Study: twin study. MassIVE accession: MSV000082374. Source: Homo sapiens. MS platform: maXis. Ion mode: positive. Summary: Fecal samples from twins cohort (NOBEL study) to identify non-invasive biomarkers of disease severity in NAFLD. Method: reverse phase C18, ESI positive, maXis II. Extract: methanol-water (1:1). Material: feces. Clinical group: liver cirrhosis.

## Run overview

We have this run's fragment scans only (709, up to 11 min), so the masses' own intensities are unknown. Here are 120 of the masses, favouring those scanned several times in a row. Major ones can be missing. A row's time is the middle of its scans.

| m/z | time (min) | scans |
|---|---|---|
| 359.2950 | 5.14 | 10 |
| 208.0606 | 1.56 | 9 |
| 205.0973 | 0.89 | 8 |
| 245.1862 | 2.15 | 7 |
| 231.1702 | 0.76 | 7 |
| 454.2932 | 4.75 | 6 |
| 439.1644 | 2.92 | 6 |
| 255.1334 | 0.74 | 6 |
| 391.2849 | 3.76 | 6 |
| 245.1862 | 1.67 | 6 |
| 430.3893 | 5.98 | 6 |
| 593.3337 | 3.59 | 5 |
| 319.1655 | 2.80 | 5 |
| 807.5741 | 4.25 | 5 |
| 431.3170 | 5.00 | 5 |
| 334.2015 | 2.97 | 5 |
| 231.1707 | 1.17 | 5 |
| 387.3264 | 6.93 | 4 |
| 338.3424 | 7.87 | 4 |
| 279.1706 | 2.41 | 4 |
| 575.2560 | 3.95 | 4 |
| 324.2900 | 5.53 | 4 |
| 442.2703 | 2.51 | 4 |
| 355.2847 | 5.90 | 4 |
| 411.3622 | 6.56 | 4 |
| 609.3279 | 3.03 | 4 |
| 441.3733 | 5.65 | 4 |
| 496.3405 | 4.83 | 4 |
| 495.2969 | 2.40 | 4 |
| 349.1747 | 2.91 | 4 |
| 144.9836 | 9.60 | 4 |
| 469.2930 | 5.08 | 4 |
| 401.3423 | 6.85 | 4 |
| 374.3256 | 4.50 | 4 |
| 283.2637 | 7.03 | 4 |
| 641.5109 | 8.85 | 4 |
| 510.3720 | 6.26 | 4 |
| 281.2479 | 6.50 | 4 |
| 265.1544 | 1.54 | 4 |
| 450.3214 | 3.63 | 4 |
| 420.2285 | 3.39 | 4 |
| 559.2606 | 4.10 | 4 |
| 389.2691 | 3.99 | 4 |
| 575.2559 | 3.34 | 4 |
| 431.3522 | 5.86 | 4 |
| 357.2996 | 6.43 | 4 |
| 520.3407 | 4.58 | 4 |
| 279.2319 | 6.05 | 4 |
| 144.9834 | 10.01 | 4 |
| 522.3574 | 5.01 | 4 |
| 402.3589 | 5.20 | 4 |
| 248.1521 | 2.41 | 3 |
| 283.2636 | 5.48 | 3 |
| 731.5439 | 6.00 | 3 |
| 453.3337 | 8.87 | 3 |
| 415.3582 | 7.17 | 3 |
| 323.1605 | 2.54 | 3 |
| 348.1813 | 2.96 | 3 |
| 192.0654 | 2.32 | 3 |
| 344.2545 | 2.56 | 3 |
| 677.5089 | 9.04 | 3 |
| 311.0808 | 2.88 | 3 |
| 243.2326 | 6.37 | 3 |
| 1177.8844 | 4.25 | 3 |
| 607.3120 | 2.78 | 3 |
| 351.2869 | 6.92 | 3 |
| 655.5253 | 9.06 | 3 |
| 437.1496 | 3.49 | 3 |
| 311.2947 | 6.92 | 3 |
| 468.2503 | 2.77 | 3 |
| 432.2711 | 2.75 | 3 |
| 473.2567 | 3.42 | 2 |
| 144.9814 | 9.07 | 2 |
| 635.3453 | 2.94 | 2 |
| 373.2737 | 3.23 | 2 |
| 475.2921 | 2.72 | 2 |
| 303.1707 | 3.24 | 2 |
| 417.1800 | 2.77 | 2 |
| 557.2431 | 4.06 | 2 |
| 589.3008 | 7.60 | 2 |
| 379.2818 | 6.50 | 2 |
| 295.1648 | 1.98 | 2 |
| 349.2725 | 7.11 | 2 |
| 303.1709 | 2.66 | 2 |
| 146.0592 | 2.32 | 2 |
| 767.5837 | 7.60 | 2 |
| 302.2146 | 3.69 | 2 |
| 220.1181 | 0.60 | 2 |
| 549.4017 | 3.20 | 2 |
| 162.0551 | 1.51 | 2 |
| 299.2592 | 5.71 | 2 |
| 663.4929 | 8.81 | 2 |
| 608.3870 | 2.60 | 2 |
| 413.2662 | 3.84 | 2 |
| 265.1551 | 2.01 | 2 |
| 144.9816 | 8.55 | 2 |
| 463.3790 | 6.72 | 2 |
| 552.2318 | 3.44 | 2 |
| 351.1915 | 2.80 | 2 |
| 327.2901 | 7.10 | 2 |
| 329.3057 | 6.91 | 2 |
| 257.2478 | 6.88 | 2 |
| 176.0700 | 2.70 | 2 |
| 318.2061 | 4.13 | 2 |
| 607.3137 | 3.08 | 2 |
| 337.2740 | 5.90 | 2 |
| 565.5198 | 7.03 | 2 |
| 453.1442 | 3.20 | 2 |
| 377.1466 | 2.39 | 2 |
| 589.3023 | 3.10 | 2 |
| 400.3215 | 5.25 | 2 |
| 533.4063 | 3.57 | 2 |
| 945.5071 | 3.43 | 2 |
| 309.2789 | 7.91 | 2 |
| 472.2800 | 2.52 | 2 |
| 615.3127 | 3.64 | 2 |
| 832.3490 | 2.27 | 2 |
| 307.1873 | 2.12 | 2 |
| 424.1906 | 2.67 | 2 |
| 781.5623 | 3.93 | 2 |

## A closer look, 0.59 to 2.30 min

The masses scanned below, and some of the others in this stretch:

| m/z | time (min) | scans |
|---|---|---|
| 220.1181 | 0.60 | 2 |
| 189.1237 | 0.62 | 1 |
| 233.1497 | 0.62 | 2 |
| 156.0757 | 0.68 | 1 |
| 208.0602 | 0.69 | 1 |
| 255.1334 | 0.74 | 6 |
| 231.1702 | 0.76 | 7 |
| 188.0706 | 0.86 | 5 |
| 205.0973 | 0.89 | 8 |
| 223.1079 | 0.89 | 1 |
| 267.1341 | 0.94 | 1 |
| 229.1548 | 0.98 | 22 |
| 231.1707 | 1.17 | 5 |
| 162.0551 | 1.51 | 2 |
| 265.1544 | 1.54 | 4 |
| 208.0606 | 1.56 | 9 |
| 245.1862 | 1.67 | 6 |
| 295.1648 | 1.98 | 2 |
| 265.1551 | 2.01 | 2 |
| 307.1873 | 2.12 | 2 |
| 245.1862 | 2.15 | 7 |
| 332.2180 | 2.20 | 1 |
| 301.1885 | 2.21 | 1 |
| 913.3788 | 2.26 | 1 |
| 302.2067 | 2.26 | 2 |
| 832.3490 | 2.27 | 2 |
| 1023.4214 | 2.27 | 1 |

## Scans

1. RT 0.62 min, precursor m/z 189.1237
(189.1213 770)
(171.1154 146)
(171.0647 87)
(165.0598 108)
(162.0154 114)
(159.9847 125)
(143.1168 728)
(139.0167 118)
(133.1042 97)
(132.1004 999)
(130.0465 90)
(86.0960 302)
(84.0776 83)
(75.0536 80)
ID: The ion is C8H17N2O3+. A better scan would help confirm this.

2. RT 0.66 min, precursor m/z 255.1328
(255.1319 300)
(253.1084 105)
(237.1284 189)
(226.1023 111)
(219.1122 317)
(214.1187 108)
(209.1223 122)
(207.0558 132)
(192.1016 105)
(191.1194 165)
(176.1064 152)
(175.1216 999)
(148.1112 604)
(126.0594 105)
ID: Tentatively pyrraline, NC(CCCCn1c(C=O)ccc1CO)C(=O)O (C12H18N2O4, [M+H]+). A better scan would help confirm this. (p = 0.61).
Chance of each structure for C12H18N2O4 [M+H]+:
  pyrraline, NC(CCCCn1c(C=O)ccc1CO)C(=O)O 61%
  none of these 39%

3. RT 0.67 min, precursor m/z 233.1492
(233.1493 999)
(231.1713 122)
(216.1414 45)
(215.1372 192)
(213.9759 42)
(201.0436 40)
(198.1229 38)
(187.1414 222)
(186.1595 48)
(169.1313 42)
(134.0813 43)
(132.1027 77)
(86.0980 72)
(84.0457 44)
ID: The ion is C10H21N2O4+. A better scan would help confirm this.

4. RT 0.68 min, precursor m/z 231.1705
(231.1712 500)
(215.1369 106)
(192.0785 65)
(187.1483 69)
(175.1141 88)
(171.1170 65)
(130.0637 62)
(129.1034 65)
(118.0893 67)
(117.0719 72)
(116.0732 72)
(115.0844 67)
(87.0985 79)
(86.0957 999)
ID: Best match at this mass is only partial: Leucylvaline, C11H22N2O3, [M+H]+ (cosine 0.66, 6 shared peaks). No confident formula. Low-mass fragments fit 86.0957 C5H12N+.

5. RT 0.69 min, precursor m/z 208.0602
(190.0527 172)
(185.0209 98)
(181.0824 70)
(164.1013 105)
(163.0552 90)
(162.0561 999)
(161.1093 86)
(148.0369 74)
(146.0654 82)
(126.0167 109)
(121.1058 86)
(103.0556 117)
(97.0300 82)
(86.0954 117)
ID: The ion is C10H10NO4+. A better scan would help confirm this.

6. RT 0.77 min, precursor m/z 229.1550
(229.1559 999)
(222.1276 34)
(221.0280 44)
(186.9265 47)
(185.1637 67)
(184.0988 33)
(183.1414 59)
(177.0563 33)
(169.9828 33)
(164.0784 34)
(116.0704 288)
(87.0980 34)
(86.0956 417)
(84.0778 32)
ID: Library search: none. Tentative formulas, best first: C11H21N2O3+, score 0.18. Precursor loses CO2 to 185.1637. Low-mass fragments fit 116.0704 C5H10NO2+, 86.0956 C5H12N+.

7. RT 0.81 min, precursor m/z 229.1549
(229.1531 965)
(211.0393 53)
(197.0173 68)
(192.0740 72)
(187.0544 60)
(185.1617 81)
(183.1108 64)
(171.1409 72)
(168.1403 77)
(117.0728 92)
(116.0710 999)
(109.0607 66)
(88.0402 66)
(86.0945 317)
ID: Likely formula C11H20N2O3 ([M+H]+, ion C11H21N2O3+). (p = 0.94)

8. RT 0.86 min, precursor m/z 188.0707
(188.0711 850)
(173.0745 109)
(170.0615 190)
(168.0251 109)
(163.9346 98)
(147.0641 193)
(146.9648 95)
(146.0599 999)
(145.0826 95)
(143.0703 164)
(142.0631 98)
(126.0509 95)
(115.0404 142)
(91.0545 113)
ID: The ion is C11H10NO2+. (p = 1.00)

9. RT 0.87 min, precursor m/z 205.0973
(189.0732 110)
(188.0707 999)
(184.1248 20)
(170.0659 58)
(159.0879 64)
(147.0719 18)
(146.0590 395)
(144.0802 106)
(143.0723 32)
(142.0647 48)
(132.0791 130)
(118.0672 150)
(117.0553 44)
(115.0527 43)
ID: [M+H]+, C11H12N2O2, NC(Cc1c[nH]c2ccccc12)C(=O)O, Tryptophan [level 2] The isomer O=C(O)CNCc1c[nH]c2ccccc12 fits about as well. Class: Organoheterocyclic compounds / Indoles and derivatives.

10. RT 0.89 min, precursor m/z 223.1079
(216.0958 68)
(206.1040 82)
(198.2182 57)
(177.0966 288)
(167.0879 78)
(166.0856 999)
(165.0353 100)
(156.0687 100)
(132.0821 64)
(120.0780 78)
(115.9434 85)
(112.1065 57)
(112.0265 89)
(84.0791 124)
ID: Tentatively Glycyl-phenylalanine, NCC(=O)NC(Cc1ccccc1)C(=O)O or a related isomer (C11H14N2O3, [M+H]+). (p = 0.57). Class: Carboxylic acids and derivatives.
Chance of each structure for C11H14N2O3 [M+H]+:
  Glycyl-phenylalanine, NCC(=O)NC(Cc1ccccc1)C(=O)O 33%
  none of these 67%

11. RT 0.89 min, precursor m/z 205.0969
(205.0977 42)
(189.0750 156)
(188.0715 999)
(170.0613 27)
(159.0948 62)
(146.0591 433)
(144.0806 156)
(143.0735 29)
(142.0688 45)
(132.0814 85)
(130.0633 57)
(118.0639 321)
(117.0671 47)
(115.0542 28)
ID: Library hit: Tryptophan; C11H12N2O2; [M+H]+; NC(Cc1c[nH]c2ccccc12)C(=O)O. Compound class: Organoheterocyclic compounds > Indoles and derivatives.

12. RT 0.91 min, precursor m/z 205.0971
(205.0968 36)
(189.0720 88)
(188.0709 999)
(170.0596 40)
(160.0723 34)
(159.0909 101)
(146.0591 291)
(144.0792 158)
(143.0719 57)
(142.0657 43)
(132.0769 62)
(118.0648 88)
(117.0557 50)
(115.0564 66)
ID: Level 2: Tryptophan | C11H12N2O2 | [M+H]+ | NC(Cc1c[nH]c2ccccc12)C(=O)O The isomer O=C(O)CNCc1c[nH]c2ccccc12 fits about as well. Belongs to Organoheterocyclic compounds > Indoles and derivatives.

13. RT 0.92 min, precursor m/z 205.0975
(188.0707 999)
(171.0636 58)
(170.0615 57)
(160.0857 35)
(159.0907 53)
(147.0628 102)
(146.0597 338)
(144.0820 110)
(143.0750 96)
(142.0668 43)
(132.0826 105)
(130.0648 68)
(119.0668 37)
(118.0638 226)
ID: Putatively Tryptophan (C11H12N2O2, [M+H]+): NC(Cc1c[nH]c2ccccc12)C(=O)O Alternative with the same formula: O=C(O)CNCc1c[nH]c2ccccc12.

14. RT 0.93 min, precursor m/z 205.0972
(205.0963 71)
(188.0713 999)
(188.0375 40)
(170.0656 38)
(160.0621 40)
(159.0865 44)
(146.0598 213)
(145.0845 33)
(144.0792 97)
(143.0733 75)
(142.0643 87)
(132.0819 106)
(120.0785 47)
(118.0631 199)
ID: Neutral formula C11H12N2O2 ([M+H]+); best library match Tryptophan, SMILES NC(Cc1c[nH]c2ccccc12)C(=O)O. Ambiguous: O=C(O)CNCc1c[nH]c2ccccc12 fits too.

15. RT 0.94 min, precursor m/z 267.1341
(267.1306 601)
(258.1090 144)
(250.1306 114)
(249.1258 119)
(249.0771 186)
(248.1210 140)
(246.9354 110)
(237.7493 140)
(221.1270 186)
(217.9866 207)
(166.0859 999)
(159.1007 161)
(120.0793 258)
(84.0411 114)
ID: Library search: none. Tentative formulas, best first: C13H19N2O4+, score 0.53. If right, neutral C13H18N2O4, [M+H]+. Precursor loses CH2O2 to 221.1270. Low-mass fragments fit 166.0859 C9H12NO2+, 159.1007 C8H15O3+.

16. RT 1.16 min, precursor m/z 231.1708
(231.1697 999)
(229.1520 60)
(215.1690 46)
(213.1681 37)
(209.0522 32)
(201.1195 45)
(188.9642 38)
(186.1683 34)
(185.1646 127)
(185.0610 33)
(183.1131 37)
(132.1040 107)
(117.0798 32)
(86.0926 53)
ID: Ion formula probably C11H23N2O3+.

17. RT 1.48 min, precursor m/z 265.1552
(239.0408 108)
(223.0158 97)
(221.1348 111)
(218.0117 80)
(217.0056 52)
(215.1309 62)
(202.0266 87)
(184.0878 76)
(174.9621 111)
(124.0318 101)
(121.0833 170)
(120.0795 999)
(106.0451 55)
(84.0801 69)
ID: Likely formula C14H20N2O3 ([M+H]+, ion C14H21N2O3+). (p = 0.90).
Chance of each structure for C14H20N2O3 [M+H]+:
  Phenylalanylvaline, CC(C)C(NC(=O)C(N)Cc1ccccc1)C(=O)O 31%
  none of these 69%

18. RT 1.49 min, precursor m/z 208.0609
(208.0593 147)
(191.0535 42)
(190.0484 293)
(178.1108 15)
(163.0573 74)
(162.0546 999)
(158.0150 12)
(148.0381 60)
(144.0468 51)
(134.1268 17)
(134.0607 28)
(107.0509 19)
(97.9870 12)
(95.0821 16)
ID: Likely formula C10H9NO4 ([M+H]+, ion C10H10NO4+). (p = 0.98).
Chance of each structure for C10H9NO4 [M+H]+:
  2-(6-hydroxy-2-oxo-1,3-dihydroindol-3-yl)acetic acid, O=C(O)CC1C(=O)Nc2cc(O)ccc21 8%
  2-(7-hydroxy-2-oxo-1,3-dihydroindol-3-yl)acetic acid, O=C(O)CC1C(=O)Nc2c(O)cccc21 7%
  2-(5-hydroxy-2-oxo-1,3-dihydroindol-3-yl)acetic acid, O=C(O)CC1C(=O)Nc2ccc(O)cc21 (in silico) 5%
  none of these 80%

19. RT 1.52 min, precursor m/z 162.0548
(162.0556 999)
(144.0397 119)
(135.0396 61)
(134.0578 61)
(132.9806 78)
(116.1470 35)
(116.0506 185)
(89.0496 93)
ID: The ion is C9H8NO2+. Possibly formed in the source.

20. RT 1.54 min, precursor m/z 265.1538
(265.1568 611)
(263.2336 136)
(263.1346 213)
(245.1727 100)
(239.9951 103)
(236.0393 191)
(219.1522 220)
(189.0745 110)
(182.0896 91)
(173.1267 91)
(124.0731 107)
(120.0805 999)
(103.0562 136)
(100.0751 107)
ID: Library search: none. No confident formula. Low-mass fragments fit 120.0805 C8H10N+, 100.0751 C5H10NO+.

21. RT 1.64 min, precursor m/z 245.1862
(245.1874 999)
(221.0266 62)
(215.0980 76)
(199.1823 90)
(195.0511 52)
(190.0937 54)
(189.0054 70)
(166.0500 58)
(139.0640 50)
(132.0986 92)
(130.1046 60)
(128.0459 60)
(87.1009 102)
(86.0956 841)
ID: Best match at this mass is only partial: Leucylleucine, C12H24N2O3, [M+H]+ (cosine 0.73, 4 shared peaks). Tentative formulas, best first: C12H25N2O3+, score 0.10. Low-mass fragments fit 86.0956 C5H12N+.

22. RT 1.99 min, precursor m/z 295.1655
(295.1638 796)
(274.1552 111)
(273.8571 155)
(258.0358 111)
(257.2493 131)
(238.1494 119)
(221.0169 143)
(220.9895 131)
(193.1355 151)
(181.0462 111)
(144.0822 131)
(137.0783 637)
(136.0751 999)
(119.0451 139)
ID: Tentatively H-Tyr-Ile-OH, CCC(C)C(NC(=O)C(N)Cc1ccc(O)cc1)C(=O)O or a related isomer (C15H22N2O4, [M+H]+).

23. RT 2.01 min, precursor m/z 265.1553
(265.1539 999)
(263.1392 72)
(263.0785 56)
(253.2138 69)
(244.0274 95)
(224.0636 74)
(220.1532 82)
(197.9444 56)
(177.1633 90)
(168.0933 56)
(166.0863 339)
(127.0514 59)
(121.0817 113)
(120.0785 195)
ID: Ion formula probably C14H21N2O3+. A better scan would help confirm this.

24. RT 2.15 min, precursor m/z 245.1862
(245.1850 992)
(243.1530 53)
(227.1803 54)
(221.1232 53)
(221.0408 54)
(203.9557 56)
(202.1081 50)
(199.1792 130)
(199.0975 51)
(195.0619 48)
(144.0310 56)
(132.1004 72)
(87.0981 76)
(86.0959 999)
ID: Likely formula C12H24N2O3 ([M+H]+, ion C12H25N2O3+). (p = 0.93). Class: Carboxylic acids and derivatives.
Chance of each structure for C12H24N2O3 [M+H]+:
  Leucylleucine, CC(C)CC(N)C(=O)NC(CC(C)C)C(=O)O 26%
  H-Leu-Ile-OH, CCC(C)C(NC(=O)C(N)CC(C)C)C(=O)O 13%
  H-Ile-Leu-OH, CCC(C)C(N)C(=O)NC(CC(C)C)C(=O)O 4%
  none of these 57%

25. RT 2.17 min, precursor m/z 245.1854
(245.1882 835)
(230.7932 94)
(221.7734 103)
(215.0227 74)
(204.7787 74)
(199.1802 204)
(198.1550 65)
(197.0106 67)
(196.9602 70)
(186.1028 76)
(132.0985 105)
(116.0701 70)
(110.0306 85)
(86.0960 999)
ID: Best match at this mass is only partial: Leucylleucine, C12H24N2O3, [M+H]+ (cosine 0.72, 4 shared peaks). Tentative formulas, best first: C12H25N2O3+, score 0.17. Precursor loses CH2O2 to 199.1802. Low-mass fragments fit 116.0701 C5H10NO2+, 86.0960 C5H12N+.

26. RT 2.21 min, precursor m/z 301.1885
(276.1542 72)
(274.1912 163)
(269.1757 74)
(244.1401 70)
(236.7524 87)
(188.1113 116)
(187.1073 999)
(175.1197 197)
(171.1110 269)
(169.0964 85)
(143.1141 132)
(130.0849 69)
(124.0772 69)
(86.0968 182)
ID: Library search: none. No confident formula. Low-mass fragments fit 169.0964 C8H13N2O2+.

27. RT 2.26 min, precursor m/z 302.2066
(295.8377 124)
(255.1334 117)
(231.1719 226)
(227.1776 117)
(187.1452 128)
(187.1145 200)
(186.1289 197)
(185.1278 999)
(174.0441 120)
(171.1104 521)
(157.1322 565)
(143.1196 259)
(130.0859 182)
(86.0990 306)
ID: The ion is C14H28N3O4+. A better scan would help confirm this.

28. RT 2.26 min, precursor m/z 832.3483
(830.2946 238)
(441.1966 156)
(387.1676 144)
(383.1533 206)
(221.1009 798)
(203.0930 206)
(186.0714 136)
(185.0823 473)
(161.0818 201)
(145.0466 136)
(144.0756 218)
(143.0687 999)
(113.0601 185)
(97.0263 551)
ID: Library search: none. No confident formula. Low-mass fragments fit 161.0818 C8H9N4+, 144.0756 C5H10N3O2+.

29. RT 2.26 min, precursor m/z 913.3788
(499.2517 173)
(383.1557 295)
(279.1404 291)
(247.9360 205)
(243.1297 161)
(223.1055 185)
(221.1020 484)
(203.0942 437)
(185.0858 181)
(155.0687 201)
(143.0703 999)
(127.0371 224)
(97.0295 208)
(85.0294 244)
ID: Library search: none. No confident formula. Low-mass fragments fit 143.0703 C7H11O3+.

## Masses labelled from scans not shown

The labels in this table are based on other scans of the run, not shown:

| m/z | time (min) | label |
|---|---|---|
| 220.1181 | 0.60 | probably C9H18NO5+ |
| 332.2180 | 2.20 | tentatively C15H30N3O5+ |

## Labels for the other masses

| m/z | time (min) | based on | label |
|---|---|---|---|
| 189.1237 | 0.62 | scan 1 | probably C8H17N2O3+ |
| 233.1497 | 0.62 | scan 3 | probably C10H21N2O4+ |
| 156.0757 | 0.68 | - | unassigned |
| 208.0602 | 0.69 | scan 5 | probably C10H10NO4+ |
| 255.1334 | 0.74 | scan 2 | tentatively pyrraline, C12H18N2O4 [M+H]+ |
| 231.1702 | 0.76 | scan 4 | unassigned |
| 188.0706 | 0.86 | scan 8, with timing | probably [M+H-NH3]+ of the molecule that gives 205.0973 (putatively Tryptophan or an isomer) |
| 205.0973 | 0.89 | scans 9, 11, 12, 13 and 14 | putatively Tryptophan or an isomer, C11H12N2O2 [M+H]+ |
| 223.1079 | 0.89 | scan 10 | tentatively Glycyl-phenylalanine or an isomer, C11H14N2O3 [M+H]+ |
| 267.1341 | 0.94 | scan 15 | unassigned |
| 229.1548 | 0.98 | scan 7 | probably C11H20N2O3 [M+H]+ |
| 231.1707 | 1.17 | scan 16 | tentatively C11H23N2O3+ |
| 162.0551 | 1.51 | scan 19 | probably C9H8NO2+ |
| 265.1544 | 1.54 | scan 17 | probably C14H20N2O3 [M+H]+ |
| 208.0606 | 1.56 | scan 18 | probably C10H9NO4 [M+H]+ |
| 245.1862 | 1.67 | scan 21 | unassigned |
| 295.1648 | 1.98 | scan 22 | tentatively H-Tyr-Ile-OH or an isomer, C15H22N2O4 [M+H]+ |
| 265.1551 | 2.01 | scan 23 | tentatively C14H21N2O3+ |
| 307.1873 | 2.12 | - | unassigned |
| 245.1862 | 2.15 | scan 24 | probably C12H24N2O3 [M+H]+ |
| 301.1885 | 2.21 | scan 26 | unassigned |
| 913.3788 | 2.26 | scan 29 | unassigned |
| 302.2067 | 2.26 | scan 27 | probably C14H28N3O4+ |
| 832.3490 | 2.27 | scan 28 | unassigned |
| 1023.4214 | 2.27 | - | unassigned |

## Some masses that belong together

- At 0.89 min, 2 masses probably come from one molecule, putatively Tryptophan or an isomer (C11H12N2O2): 205.0973 [M+H]+ and 188.0706 [M+H-NH3]+.